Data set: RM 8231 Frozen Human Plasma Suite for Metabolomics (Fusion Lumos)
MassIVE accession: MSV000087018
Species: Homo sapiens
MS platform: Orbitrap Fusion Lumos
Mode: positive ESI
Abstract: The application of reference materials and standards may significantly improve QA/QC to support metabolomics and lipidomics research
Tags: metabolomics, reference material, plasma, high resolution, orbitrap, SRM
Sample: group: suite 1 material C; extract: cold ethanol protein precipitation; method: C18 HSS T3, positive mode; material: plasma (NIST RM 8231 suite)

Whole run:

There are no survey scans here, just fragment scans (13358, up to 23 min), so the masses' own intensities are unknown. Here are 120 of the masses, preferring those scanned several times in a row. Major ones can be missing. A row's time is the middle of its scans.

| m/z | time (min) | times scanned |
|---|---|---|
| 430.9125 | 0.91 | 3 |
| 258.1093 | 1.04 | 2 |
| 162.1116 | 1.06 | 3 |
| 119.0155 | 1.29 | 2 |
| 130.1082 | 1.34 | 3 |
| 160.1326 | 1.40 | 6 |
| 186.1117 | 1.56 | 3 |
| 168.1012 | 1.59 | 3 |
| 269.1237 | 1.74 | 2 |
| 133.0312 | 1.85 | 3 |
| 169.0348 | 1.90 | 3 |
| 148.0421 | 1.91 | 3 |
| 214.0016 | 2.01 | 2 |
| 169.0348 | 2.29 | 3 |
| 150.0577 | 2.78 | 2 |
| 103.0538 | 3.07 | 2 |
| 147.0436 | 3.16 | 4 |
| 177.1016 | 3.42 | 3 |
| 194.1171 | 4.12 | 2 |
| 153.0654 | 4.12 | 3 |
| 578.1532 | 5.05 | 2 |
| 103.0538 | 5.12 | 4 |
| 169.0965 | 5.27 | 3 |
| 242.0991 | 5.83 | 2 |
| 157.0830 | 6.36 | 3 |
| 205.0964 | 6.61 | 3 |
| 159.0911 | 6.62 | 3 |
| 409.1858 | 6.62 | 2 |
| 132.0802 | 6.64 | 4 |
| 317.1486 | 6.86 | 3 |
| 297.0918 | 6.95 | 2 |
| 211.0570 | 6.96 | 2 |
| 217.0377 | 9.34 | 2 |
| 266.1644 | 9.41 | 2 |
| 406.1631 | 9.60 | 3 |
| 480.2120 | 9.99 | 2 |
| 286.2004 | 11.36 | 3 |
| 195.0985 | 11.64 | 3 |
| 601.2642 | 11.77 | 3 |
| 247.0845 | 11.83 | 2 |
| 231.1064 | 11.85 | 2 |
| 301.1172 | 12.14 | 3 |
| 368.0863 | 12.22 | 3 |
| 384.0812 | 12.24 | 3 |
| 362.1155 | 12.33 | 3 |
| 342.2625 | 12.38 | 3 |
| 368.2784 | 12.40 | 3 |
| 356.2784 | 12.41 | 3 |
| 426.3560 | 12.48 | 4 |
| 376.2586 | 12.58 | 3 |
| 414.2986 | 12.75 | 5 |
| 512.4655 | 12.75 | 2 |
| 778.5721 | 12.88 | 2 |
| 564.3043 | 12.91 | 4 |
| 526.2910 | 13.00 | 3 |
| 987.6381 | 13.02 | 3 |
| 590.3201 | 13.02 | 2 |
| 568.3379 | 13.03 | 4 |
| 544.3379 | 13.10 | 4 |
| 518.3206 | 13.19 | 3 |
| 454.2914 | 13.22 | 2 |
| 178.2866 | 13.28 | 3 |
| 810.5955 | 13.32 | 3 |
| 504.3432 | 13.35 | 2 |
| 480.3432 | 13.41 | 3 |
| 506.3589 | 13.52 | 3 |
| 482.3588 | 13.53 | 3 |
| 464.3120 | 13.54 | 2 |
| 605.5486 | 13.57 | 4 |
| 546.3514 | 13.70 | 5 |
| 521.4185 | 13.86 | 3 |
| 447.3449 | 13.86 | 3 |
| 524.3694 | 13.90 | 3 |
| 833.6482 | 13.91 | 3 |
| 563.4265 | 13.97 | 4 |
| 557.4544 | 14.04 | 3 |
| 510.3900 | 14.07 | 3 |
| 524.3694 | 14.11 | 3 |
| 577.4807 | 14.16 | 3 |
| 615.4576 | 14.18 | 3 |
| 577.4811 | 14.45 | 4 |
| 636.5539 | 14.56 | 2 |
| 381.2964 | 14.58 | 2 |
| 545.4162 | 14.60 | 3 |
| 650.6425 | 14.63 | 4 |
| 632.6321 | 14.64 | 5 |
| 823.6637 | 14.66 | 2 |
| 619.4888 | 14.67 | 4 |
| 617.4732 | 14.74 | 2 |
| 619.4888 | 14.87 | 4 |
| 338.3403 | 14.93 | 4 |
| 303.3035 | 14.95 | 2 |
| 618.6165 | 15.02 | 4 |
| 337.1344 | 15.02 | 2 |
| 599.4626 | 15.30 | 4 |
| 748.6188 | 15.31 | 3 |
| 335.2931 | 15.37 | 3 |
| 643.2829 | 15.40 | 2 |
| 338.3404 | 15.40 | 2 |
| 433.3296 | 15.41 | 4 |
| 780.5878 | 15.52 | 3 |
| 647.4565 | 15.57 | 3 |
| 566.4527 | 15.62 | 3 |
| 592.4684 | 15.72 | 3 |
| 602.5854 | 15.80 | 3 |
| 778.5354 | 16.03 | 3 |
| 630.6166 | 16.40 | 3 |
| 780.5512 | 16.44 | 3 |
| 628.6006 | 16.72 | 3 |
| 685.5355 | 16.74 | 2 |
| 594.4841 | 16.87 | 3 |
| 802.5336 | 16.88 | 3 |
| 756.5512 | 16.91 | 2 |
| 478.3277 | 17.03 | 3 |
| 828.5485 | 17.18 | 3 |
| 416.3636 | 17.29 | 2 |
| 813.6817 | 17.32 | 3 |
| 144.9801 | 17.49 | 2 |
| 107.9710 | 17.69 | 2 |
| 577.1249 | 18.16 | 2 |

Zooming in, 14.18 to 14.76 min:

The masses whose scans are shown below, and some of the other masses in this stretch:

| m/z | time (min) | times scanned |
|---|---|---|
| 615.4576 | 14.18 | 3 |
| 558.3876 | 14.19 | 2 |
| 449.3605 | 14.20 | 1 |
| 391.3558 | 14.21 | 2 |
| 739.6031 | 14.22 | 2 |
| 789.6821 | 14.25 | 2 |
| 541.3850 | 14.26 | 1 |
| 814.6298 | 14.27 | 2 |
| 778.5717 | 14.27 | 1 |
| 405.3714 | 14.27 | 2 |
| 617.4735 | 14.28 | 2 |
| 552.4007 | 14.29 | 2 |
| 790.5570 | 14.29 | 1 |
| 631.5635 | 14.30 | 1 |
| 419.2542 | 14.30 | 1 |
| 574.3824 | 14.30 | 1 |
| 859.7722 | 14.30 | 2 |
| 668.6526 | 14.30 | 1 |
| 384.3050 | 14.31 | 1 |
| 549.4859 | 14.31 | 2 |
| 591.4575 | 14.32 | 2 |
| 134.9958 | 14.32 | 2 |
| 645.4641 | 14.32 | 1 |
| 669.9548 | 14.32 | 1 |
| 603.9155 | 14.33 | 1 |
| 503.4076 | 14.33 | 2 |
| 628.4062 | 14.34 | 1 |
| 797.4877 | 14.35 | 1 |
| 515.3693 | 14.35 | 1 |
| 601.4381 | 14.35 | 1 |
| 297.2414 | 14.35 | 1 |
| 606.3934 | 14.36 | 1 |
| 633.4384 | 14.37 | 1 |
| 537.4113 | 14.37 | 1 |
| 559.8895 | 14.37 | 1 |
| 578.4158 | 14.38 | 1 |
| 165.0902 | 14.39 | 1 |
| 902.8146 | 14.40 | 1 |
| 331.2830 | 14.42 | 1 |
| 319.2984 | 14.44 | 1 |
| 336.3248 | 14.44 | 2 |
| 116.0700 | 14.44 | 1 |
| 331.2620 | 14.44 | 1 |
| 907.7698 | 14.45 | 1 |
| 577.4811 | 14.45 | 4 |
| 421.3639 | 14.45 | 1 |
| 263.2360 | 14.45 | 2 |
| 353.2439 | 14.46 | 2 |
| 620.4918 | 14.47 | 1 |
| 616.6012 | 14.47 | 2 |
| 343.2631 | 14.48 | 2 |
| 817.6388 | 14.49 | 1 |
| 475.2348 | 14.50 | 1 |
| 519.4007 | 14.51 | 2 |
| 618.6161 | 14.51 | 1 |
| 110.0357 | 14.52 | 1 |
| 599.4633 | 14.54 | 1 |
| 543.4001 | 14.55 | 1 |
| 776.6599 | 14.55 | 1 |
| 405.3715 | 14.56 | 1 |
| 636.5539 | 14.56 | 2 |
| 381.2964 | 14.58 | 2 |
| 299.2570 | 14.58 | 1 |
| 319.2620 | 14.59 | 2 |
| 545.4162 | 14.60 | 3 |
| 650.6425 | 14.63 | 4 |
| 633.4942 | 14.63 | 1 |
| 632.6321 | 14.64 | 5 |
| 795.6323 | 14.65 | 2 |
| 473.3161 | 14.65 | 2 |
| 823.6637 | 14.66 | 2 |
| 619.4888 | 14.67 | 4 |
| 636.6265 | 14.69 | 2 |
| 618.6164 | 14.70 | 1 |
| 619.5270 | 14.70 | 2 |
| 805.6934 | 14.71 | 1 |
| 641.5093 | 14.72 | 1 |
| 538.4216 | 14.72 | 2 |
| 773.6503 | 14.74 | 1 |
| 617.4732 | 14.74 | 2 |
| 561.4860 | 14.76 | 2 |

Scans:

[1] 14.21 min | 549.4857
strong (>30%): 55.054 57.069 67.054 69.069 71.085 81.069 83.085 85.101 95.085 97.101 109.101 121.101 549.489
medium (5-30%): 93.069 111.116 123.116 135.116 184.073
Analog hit: DG 34:1 | [M+H-H2O]+ | delta -28.0313 | -C2H4. Ion formula C35H65O4+.
Peak formulas, by exact mass: 55.054 C4H7+ | 57.069 C4H9+ | 67.054 C5H7+ | 69.069 C5H9+ | 71.085 C5H11+ | 81.069 C6H9+ | 83.085 C6H11+ | 85.101 C6H13+ | 93.069 C7H9+ | 95.085 C7H11+ | 97.101 C7H13+ | 109.101 C8H13+ | 111.116 C8H15+ | 121.101 C9H13+ | 123.116 C9H15+ | 135.116 C10H15+ | 549.489 precursor

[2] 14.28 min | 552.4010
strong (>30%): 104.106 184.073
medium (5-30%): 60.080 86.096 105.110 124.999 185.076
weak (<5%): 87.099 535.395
[M+H]+ of LPC 20:0, C28H58NO7P (rule-based lipid annotation).
Peak formulas, by exact mass: 60.080 C3H10N+ | 86.096 C5H12N+ | 104.106 C5H14NO+ | 124.999 C2H6O4P+ | 184.073 C5H15NO4P+

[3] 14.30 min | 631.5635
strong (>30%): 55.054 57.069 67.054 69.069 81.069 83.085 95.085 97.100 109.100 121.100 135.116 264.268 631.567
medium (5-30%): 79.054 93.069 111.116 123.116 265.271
Candidate ion formulas, none certain: C41H75O4+, score 0.80. Top candidate: [M+H]+ of C41H74O4. Under C41H75O4+: fragments: 135.116 C10H15+, 123.116 C9H15+, 121.100 C9H13+, 111.116 C8H15+, 109.100 C8H13+, 97.100 C7H13+, 95.085 C7H11+, 93.069 C7H9+, 83.085 C6H11+, 81.069 C6H9+, 79.054 C6H7+, 69.069 C5H9+, 67.054 C5H7+, 57.069 C4H9+, 55.054 C4H7+.

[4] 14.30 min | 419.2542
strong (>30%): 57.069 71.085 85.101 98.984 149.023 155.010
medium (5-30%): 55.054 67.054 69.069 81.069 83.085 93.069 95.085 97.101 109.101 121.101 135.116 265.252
Candidate ion formulas, none certain: C21H40O6P+, score 0.66; C26H36NaO3+, score 0.11. Top candidate: [M+H]+ of C21H39O6P. Under C21H40O6P+: assigned ions: 155.010 C3H8O5P+, 149.023 C8H5O3+, 135.116 C10H15+, 121.101 C9H13+, 109.101 C8H13+, 98.984 H4O4P+, 97.101 C7H13+, 95.085 C7H11+, 93.069 C7H9+, 85.101 C6H13+, 83.085 C6H11+, 81.069 C6H9+, 71.085 C5H11+, 69.069 C5H9+, 67.054 C5H7+, 57.069 C4H9+, 55.054 C4H7+.

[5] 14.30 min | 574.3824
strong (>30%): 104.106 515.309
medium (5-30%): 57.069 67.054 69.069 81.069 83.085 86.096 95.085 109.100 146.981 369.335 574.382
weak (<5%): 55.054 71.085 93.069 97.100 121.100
Comes out with scan 2, and the two masses fit one molecule, C28H58NO7P, as [M+H]+ there and [M+Na]+ here. That would make the ion C28H58NNaO7P+.
Peak formulas, by exact mass: 55.054 C4H7+ | 57.069 C4H9+ | 67.054 C5H7+ | 69.069 C5H9+ | 71.085 C5H11+ | 81.069 C6H9+ | 83.085 C6H11+ | 86.096 C5H12N+ | 93.069 C7H9+ | 95.085 C7H11+ | 97.100 C7H13+ | 104.106 C5H14NO+ | 109.100 C8H13+ | 121.100 C9H13+ | 146.981 C2H5NaO4P+ | 515.309 C25H49NaO7P+ | 574.382 precursor

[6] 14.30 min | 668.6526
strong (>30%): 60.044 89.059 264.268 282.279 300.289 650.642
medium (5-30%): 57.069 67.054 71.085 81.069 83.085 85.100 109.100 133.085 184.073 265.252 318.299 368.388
Probably Cer 42:0;O3, C42H85NO4, as [M+H]+. (p = 0.70).
Peak formulas, by exact mass: 57.069 C4H9+ | 60.044 C2H6NO+ | 67.054 C5H7+ | 71.085 C5H11+ | 81.069 C6H9+ | 83.085 C6H11+ | 85.100 C6H13+ | 109.100 C8H13+ | 264.268 C18H34N+ | 265.252 C18H33O+ | 318.299 C18H40NO3+ | 650.642 C42H84NO3+

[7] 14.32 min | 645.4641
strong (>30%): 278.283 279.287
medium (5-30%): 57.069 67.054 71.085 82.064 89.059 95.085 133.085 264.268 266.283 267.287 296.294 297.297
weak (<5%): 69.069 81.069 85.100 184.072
By mass alone: 133.085 C6H13O3+, 95.085 C7H11+, 89.059 C4H9O2+, 82.064 C5H8N+, 71.085 C5H11+, 67.054 C5H7+, 57.069 C4H9+.

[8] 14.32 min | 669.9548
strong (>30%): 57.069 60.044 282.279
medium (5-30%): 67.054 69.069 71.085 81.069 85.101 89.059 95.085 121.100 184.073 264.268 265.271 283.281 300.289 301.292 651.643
By mass alone: 121.100 C9H13+, 95.085 C7H11+, 89.059 C4H9O2+, 85.101 C6H13+, 81.069 C6H9+, 71.085 C5H11+, 69.069 C5H9+, 67.054 C5H7+, 60.044 C2H6NO+, 57.069 C4H9+.

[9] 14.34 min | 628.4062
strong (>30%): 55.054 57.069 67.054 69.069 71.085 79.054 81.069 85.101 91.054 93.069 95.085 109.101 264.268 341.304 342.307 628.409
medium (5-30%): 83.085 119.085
By mass alone: 119.085 C9H11+, 109.101 C8H13+, 95.085 C7H11+, 93.069 C7H9+, 91.054 C7H7+, 85.101 C6H13+, 83.085 C6H11+, 81.069 C6H9+, 79.054 C6H7+, 71.085 C5H11+, 69.069 C5H9+, 67.054 C5H7+, 57.069 C4H9+, 55.054 C4H7+.

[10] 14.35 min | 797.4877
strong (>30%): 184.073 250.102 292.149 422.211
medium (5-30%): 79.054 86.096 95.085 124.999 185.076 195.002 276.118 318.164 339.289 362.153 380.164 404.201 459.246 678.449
By mass alone: 95.085 C7H11+, 86.096 C5H12N+, 79.054 C6H7+.

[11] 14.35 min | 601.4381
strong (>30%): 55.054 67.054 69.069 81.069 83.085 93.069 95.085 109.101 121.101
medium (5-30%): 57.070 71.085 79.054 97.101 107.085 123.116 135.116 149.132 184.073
Candidate ion formulas, none certain: C44H57O+, score 0.69. Top candidate: [M+H]+ of C44H56O. Under C44H57O+: assigned product ions: 149.132 C11H17+, 135.116 C10H15+, 123.116 C9H15+, 121.101 C9H13+, 109.101 C8H13+, 107.085 C8H11+, 97.101 C7H13+, 95.085 C7H11+, 93.069 C7H9+, 83.085 C6H11+, 81.069 C6H9+, 79.054 C6H7+, 71.085 C5H11+, 69.069 C5H9+, 67.054 C5H7+, 57.070 C4H9+, 55.054 C4H7+.

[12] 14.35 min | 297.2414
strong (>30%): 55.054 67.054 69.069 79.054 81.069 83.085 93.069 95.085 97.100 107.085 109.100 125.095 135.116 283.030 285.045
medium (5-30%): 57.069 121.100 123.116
A weak lead: FA 18:1;O2, C18H34O4, [M+H-H2O]+. (p = 0.53).
Peak formulas, by exact mass: 55.054 C4H7+ | 57.069 C4H9+ | 67.054 C5H7+ | 69.069 C5H9+ | 79.054 C6H7+ | 81.069 C6H9+ | 83.085 C6H11+ | 93.069 C7H9+ | 95.085 C7H11+ | 97.100 C7H13+ | 107.085 C8H11+ | 109.100 C8H13+ | 121.100 C9H13+ | 123.116 C9H15+ | 125.095 C8H13O+ | 135.116 C10H15+

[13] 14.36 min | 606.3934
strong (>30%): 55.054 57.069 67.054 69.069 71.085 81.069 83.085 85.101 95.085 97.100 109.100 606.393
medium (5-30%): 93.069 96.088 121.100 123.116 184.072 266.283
By mass alone: 123.116 C9H15+, 121.100 C9H13+, 109.100 C8H13+, 97.100 C7H13+, 95.085 C7H11+, 93.069 C7H9+, 85.101 C6H13+, 83.085 C6H11+, 81.069 C6H9+, 71.085 C5H11+, 69.069 C5H9+, 67.054 C5H7+, 57.069 C4H9+, 55.054 C4H7+.

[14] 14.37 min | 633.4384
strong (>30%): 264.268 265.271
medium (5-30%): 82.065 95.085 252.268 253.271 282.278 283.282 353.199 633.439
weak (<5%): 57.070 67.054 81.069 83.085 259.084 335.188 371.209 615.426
By mass alone: 95.085 C7H11+, 82.065 C5H8N+.

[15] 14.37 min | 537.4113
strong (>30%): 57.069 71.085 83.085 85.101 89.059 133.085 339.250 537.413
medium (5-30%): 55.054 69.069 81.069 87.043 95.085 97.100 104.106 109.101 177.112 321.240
By mass alone: 133.085 C6H13O3+, 109.101 C8H13+, 104.106 C5H14NO+, 97.100 C7H13+, 95.085 C7H11+, 89.059 C4H9O2+, 87.043 C4H7O2+, 85.101 C6H13+, 83.085 C6H11+, 81.069 C6H9+, 71.085 C5H11+, 69.069 C5H9+, 57.069 C4H9+, 55.054 C4H7+.

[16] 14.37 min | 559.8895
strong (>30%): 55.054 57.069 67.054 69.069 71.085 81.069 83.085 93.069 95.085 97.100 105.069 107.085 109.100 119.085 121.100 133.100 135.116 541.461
By mass alone: 135.116 C10H15+, 133.100 C10H13+, 121.100 C9H13+, 119.085 C9H11+, 109.100 C8H13+, 107.085 C8H11+, 105.069 C8H9+, 97.100 C7H13+, 95.085 C7H11+, 93.069 C7H9+, 83.085 C6H11+, 81.069 C6H9+, 71.085 C5H11+, 69.069 C5H9+, 67.054 C5H7+, 57.069 C4H9+, 55.054 C4H7+.

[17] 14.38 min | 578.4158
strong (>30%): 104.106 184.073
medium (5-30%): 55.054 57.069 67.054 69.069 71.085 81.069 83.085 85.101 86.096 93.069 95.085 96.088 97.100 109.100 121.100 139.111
Fragments are those of a lysophosphatidylcholine. Mass fits LPC 22:1, C30H60NO7P, as [M+H]+.
Peak formulas, by exact mass: 55.054 C4H7+ | 57.069 C4H9+ | 67.054 C5H7+ | 69.069 C5H9+ | 71.085 C5H11+ | 81.069 C6H9+ | 83.085 C6H11+ | 85.101 C6H13+ | 86.096 C5H12N+ | 93.069 C7H9+ | 95.085 C7H11+ | 97.100 C7H13+ | 104.106 C5H14NO+ | 109.100 C8H13+ | 121.100 C9H13+ | 139.111 C9H15O+ | 184.073 C5H15NO4P+

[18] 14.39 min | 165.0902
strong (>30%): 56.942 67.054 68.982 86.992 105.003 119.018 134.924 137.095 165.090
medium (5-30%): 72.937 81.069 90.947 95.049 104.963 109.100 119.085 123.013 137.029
Best ion formula, uncertain: C10H13O2+. A better scan would help confirm this. Much of the strong signal is not assigned to this ion.

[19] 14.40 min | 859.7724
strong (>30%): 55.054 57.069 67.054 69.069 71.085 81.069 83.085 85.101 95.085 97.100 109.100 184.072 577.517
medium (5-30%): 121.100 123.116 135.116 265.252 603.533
By mass alone: 135.116 C10H15+, 123.116 C9H15+, 121.100 C9H13+, 109.100 C8H13+, 97.100 C7H13+, 95.085 C7H11+, 85.101 C6H13+, 83.085 C6H11+, 81.069 C6H9+, 71.085 C5H11+, 69.069 C5H9+, 67.054 C5H7+, 57.069 C4H9+, 55.054 C4H7+.

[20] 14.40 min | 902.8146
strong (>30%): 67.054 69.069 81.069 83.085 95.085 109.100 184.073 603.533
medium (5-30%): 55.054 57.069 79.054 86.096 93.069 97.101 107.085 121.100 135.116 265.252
The ion is best explained as C57H108NO6+.
Peak formulas, by exact mass: 55.054 C4H7+ | 57.069 C4H9+ | 67.054 C5H7+ | 69.069 C5H9+ | 79.054 C6H7+ | 81.069 C6H9+ | 83.085 C6H11+ | 86.096 C5H12N+ | 93.069 C7H9+ | 95.085 C7H11+ | 97.101 C7H13+ | 107.085 C8H11+ | 109.100 C8H13+ | 121.100 C9H13+ | 135.116 C10H15+ | 603.533 C39H71O4+

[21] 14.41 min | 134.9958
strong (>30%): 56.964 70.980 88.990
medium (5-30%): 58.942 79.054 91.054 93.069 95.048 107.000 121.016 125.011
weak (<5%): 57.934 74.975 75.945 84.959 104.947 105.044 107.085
Probably not a sample metabolite as such: calcium adduct ion, CaC2H7O4+. (p = 0.93)

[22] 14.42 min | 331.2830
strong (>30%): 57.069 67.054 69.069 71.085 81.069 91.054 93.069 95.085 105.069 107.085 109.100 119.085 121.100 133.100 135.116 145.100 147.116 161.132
Best ion formula, uncertain: C19H39O4+. (p = 0.84).
Peak formulas, by exact mass: 57.069 C4H9+ | 67.054 C5H7+ | 69.069 C5H9+ | 71.085 C5H11+ | 81.069 C6H9+ | 91.054 C7H7+ | 93.069 C7H9+ | 95.085 C7H11+ | 105.069 C8H9+ | 107.085 C8H11+ | 109.100 C8H13+ | 119.085 C9H11+ | 121.100 C9H13+ | 133.100 C10H13+ | 135.116 C10H15+ | 145.100 C11H13+ | 147.116 C11H15+ | 161.132 C12H17+

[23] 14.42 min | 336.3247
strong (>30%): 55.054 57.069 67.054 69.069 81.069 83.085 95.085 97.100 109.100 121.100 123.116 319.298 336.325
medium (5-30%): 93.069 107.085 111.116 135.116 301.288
A weak lead: FA 22:2 amide, C22H41NO, [M+H]+. (p = 0.61).
Peak formulas, by exact mass: 55.054 C4H7+ | 57.069 C4H9+ | 67.054 C5H7+ | 69.069 C5H9+ | 81.069 C6H9+ | 83.085 C6H11+ | 93.069 C7H9+ | 95.085 C7H11+ | 97.100 C7H13+ | 107.085 C8H11+ | 109.100 C8H13+ | 111.116 C8H15+ | 121.100 C9H13+ | 123.116 C9H15+ | 135.116 C10H15+ | 301.288 C22H37+ | 319.298 C22H39O+ | 336.325 precursor

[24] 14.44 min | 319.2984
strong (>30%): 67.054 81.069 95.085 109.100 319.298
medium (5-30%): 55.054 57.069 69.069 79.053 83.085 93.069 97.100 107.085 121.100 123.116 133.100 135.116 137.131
Ion formula C22H39O+; adduct and structure open. (p = 1.00). Likely class: Fatty Acyls.
Peak formulas, by exact mass: 55.054 C4H7+ | 57.069 C4H9+ | 67.054 C5H7+ | 69.069 C5H9+ | 79.053 C6H7+ | 81.069 C6H9+ | 83.085 C6H11+ | 93.069 C7H9+ | 95.085 C7H11+ | 97.100 C7H13+ | 107.085 C8H11+ | 109.100 C8H13+ | 121.100 C9H13+ | 123.116 C9H15+ | 133.100 C10H13+ | 135.116 C10H15+ | 137.131 C10H17+ | 319.298 precursor

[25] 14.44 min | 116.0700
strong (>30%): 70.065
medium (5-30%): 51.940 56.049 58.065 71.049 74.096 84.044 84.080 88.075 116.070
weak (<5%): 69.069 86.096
Tentatively Proline, O=C(O)C1CCCN1 (C5H9NO2, [M+H]+). (p = 0.69).
Structure candidates for C5H9NO2 [M+H]+, most likely first: Proline, O=C(O)C1CCCN1 (69%) | not listed (31%)
Peak formulas, by exact mass: 56.049 C3H6N+ | 58.065 C3H8N+ | 70.065 C4H8N+ | 71.049 C4H7O+ | 84.044 C4H6NO+ | 88.075 C4H10NO+ | 116.070 precursor

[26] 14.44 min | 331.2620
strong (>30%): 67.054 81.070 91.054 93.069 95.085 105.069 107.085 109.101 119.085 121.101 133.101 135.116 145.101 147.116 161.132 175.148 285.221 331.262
A weak lead: FA 22:4;O, C22H36O3, [M+H-H2O]+. (p = 0.81).
Peak formulas, by exact mass: 67.054 C5H7+ | 81.070 C6H9+ | 91.054 C7H7+ | 93.069 C7H9+ | 95.085 C7H11+ | 105.069 C8H9+ | 107.085 C8H11+ | 109.101 C8H13+ | 119.085 C9H11+ | 121.101 C9H13+ | 133.101 C10H13+ | 135.116 C10H15+ | 145.101 C11H13+ | 147.116 C11H15+ | 161.132 C12H17+ | 175.148 C13H19+ | 331.262 precursor

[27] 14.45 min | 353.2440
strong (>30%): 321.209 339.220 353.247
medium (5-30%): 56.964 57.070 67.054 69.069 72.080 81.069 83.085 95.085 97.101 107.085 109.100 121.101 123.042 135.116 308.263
Ion formula C22H34NaO2+; adduct and structure open. This ion alone may not settle the call. Much of the strong signal is not assigned to this ion.

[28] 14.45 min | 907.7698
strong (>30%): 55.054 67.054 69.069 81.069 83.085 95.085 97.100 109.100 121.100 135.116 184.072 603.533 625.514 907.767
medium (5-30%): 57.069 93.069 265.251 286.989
By mass alone: 135.116 C10H15+, 121.100 C9H13+, 109.100 C8H13+, 97.100 C7H13+, 95.085 C7H11+, 93.069 C7H9+, 83.085 C6H11+, 81.069 C6H9+, 69.069 C5H9+, 67.054 C5H7+, 57.069 C4H9+, 55.054 C4H7+.

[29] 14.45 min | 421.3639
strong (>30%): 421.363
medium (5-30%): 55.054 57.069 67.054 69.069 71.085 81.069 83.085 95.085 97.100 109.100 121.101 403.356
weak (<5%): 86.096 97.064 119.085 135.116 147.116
By mass alone: 147.116 C11H15+, 135.116 C10H15+, 121.101 C9H13+, 119.085 C9H11+, 109.100 C8H13+, 97.100 C7H13+, 97.064 C6H9O+, 95.085 C7H11+, 86.096 C5H12N+, 83.085 C6H11+, 81.069 C6H9+, 71.085 C5H11+, 69.069 C5H9+, 67.054 C5H7+, 57.069 C4H9+, 55.054 C4H7+.

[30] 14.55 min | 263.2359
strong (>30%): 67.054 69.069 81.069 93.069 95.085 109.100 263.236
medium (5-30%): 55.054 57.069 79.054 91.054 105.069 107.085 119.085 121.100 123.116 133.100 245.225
Ion formula C18H31O+; adduct and structure open. (p = 1.00).
Peak formulas, by exact mass: 55.054 C4H7+ | 57.069 C4H9+ | 67.054 C5H7+ | 69.069 C5H9+ | 79.054 C6H7+ | 81.069 C6H9+ | 91.054 C7H7+ | 93.069 C7H9+ | 95.085 C7H11+ | 105.069 C8H9+ | 107.085 C8H11+ | 109.100 C8H13+ | 119.085 C9H11+ | 121.100 C9H13+ | 123.116 C9H15+ | 133.100 C10H13+ | 245.225 C18H29+ | 263.236 precursor

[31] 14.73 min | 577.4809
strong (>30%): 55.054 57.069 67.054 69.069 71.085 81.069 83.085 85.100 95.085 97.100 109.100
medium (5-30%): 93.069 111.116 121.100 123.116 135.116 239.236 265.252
Ion formula C36H65O5+; adduct and structure open. (p = 0.92).
Peak formulas, by exact mass: 55.054 C4H7+ | 57.069 C4H9+ | 67.054 C5H7+ | 69.069 C5H9+ | 71.085 C5H11+ | 81.069 C6H9+ | 83.085 C6H11+ | 85.100 C6H13+ | 93.069 C7H9+ | 95.085 C7H11+ | 97.100 C7H13+ | 109.100 C8H13+ | 111.116 C8H15+ | 121.100 C9H13+ | 123.116 C9H15+ | 135.116 C10H15+ | 239.236 C16H31O+ | 265.252 C18H33O+

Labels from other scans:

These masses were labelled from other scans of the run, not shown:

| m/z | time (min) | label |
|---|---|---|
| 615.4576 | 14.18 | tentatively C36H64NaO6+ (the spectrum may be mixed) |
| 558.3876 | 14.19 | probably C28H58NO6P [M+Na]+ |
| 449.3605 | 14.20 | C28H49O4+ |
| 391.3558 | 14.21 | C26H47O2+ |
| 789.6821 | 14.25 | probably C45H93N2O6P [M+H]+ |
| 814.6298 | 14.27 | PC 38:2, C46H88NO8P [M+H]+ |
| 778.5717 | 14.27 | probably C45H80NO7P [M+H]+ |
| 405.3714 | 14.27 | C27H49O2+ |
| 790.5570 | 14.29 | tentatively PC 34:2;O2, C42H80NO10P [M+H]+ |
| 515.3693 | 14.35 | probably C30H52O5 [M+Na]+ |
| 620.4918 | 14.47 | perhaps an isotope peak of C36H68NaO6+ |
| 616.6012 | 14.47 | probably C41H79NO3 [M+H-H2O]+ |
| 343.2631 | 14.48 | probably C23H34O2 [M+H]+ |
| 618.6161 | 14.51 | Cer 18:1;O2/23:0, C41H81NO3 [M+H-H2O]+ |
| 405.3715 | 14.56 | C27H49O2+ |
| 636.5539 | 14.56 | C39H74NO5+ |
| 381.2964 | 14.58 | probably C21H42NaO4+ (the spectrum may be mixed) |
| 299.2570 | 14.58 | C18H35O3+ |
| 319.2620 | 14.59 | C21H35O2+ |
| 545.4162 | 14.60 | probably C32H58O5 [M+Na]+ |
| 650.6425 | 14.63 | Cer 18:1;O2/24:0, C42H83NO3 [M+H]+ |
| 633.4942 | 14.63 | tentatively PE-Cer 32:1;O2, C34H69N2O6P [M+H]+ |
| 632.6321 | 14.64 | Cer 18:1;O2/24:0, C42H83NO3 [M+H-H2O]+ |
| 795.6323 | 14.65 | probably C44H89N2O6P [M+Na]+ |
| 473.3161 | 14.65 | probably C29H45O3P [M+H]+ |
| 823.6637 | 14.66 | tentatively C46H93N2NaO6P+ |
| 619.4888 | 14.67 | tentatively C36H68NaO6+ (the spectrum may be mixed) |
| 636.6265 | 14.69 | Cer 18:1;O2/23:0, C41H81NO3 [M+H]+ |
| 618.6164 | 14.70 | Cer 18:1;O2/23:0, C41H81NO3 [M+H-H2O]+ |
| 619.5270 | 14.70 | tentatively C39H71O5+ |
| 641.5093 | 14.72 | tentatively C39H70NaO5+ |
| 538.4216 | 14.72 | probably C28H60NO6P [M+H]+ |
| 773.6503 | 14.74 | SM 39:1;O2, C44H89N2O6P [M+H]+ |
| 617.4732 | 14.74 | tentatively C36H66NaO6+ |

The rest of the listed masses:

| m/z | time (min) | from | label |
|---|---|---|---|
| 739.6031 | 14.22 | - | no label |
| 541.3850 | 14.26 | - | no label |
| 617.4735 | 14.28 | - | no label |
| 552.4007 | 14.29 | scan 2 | LPC 20:0, C28H58NO7P [M+H]+ |
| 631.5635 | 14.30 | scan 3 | no label |
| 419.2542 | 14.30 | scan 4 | no label |
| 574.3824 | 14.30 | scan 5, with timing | probably [M+Na]+ of the molecule that gives 552.4007 (LPC 20:0) |
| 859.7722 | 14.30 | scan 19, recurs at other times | no label (perhaps background, or a peak's tail) |
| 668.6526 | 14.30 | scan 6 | likely Cer 42:0;O3, C42H85NO4 [M+H]+ |
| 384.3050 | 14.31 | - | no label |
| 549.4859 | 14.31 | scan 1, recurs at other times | C35H65O4+ (perhaps background, or a peak's tail) |
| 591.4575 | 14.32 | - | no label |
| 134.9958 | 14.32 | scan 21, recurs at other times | probably a calcium adduct ion (perhaps background, or a peak's tail) |
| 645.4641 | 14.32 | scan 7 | no label |
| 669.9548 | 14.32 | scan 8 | no label |
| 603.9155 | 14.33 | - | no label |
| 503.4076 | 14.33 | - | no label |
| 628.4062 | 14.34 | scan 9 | no label |
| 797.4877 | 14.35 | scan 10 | no label |
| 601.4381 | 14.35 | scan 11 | no label |
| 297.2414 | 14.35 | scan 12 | tentatively FA 18:1;O2, C18H34O4 [M+H-H2O]+ |
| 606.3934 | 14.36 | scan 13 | no label |
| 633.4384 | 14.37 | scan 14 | no label |
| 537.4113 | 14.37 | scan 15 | no label |
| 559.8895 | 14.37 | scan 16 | no label |
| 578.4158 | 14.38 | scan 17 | LPC 22:1, C30H60NO7P [M+H]+ |
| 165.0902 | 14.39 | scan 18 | tentatively C10H13O2+ (the spectrum may be mixed) |
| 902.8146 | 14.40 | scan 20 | C57H108NO6+ |
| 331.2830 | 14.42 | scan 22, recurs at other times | tentatively C19H39O4+ (perhaps background, or a peak's tail) |
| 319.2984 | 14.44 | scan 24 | C22H39O+ |
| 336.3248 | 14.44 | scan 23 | tentatively FA 22:2 amide, C22H41NO [M+H]+, usually a lab contaminant |
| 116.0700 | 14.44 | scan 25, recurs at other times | tentatively Proline, C5H9NO2 [M+H]+ (perhaps background, or a peak's tail) |
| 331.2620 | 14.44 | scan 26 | tentatively FA 22:4;O, C22H36O3 [M+H-H2O]+ |
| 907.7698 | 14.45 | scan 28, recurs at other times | no label (perhaps background, or a peak's tail) |
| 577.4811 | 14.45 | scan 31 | C36H65O5+ |
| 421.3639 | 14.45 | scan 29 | no label |
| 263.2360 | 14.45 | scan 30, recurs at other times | C18H31O+ (perhaps background, or a peak's tail) |
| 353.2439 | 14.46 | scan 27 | probably C22H34NaO2+ (the spectrum may be mixed) |
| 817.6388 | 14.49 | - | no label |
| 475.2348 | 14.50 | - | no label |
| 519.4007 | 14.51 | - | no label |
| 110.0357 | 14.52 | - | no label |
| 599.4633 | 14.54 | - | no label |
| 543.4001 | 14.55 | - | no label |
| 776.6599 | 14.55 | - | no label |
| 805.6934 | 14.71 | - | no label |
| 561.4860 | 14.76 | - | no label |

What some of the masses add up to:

- At 14.29 min, 2 masses probably come from one molecule, LPC 20:0 (C28H58NO7P): 552.4007 [M+H]+ and 574.3824 [M+Na]+.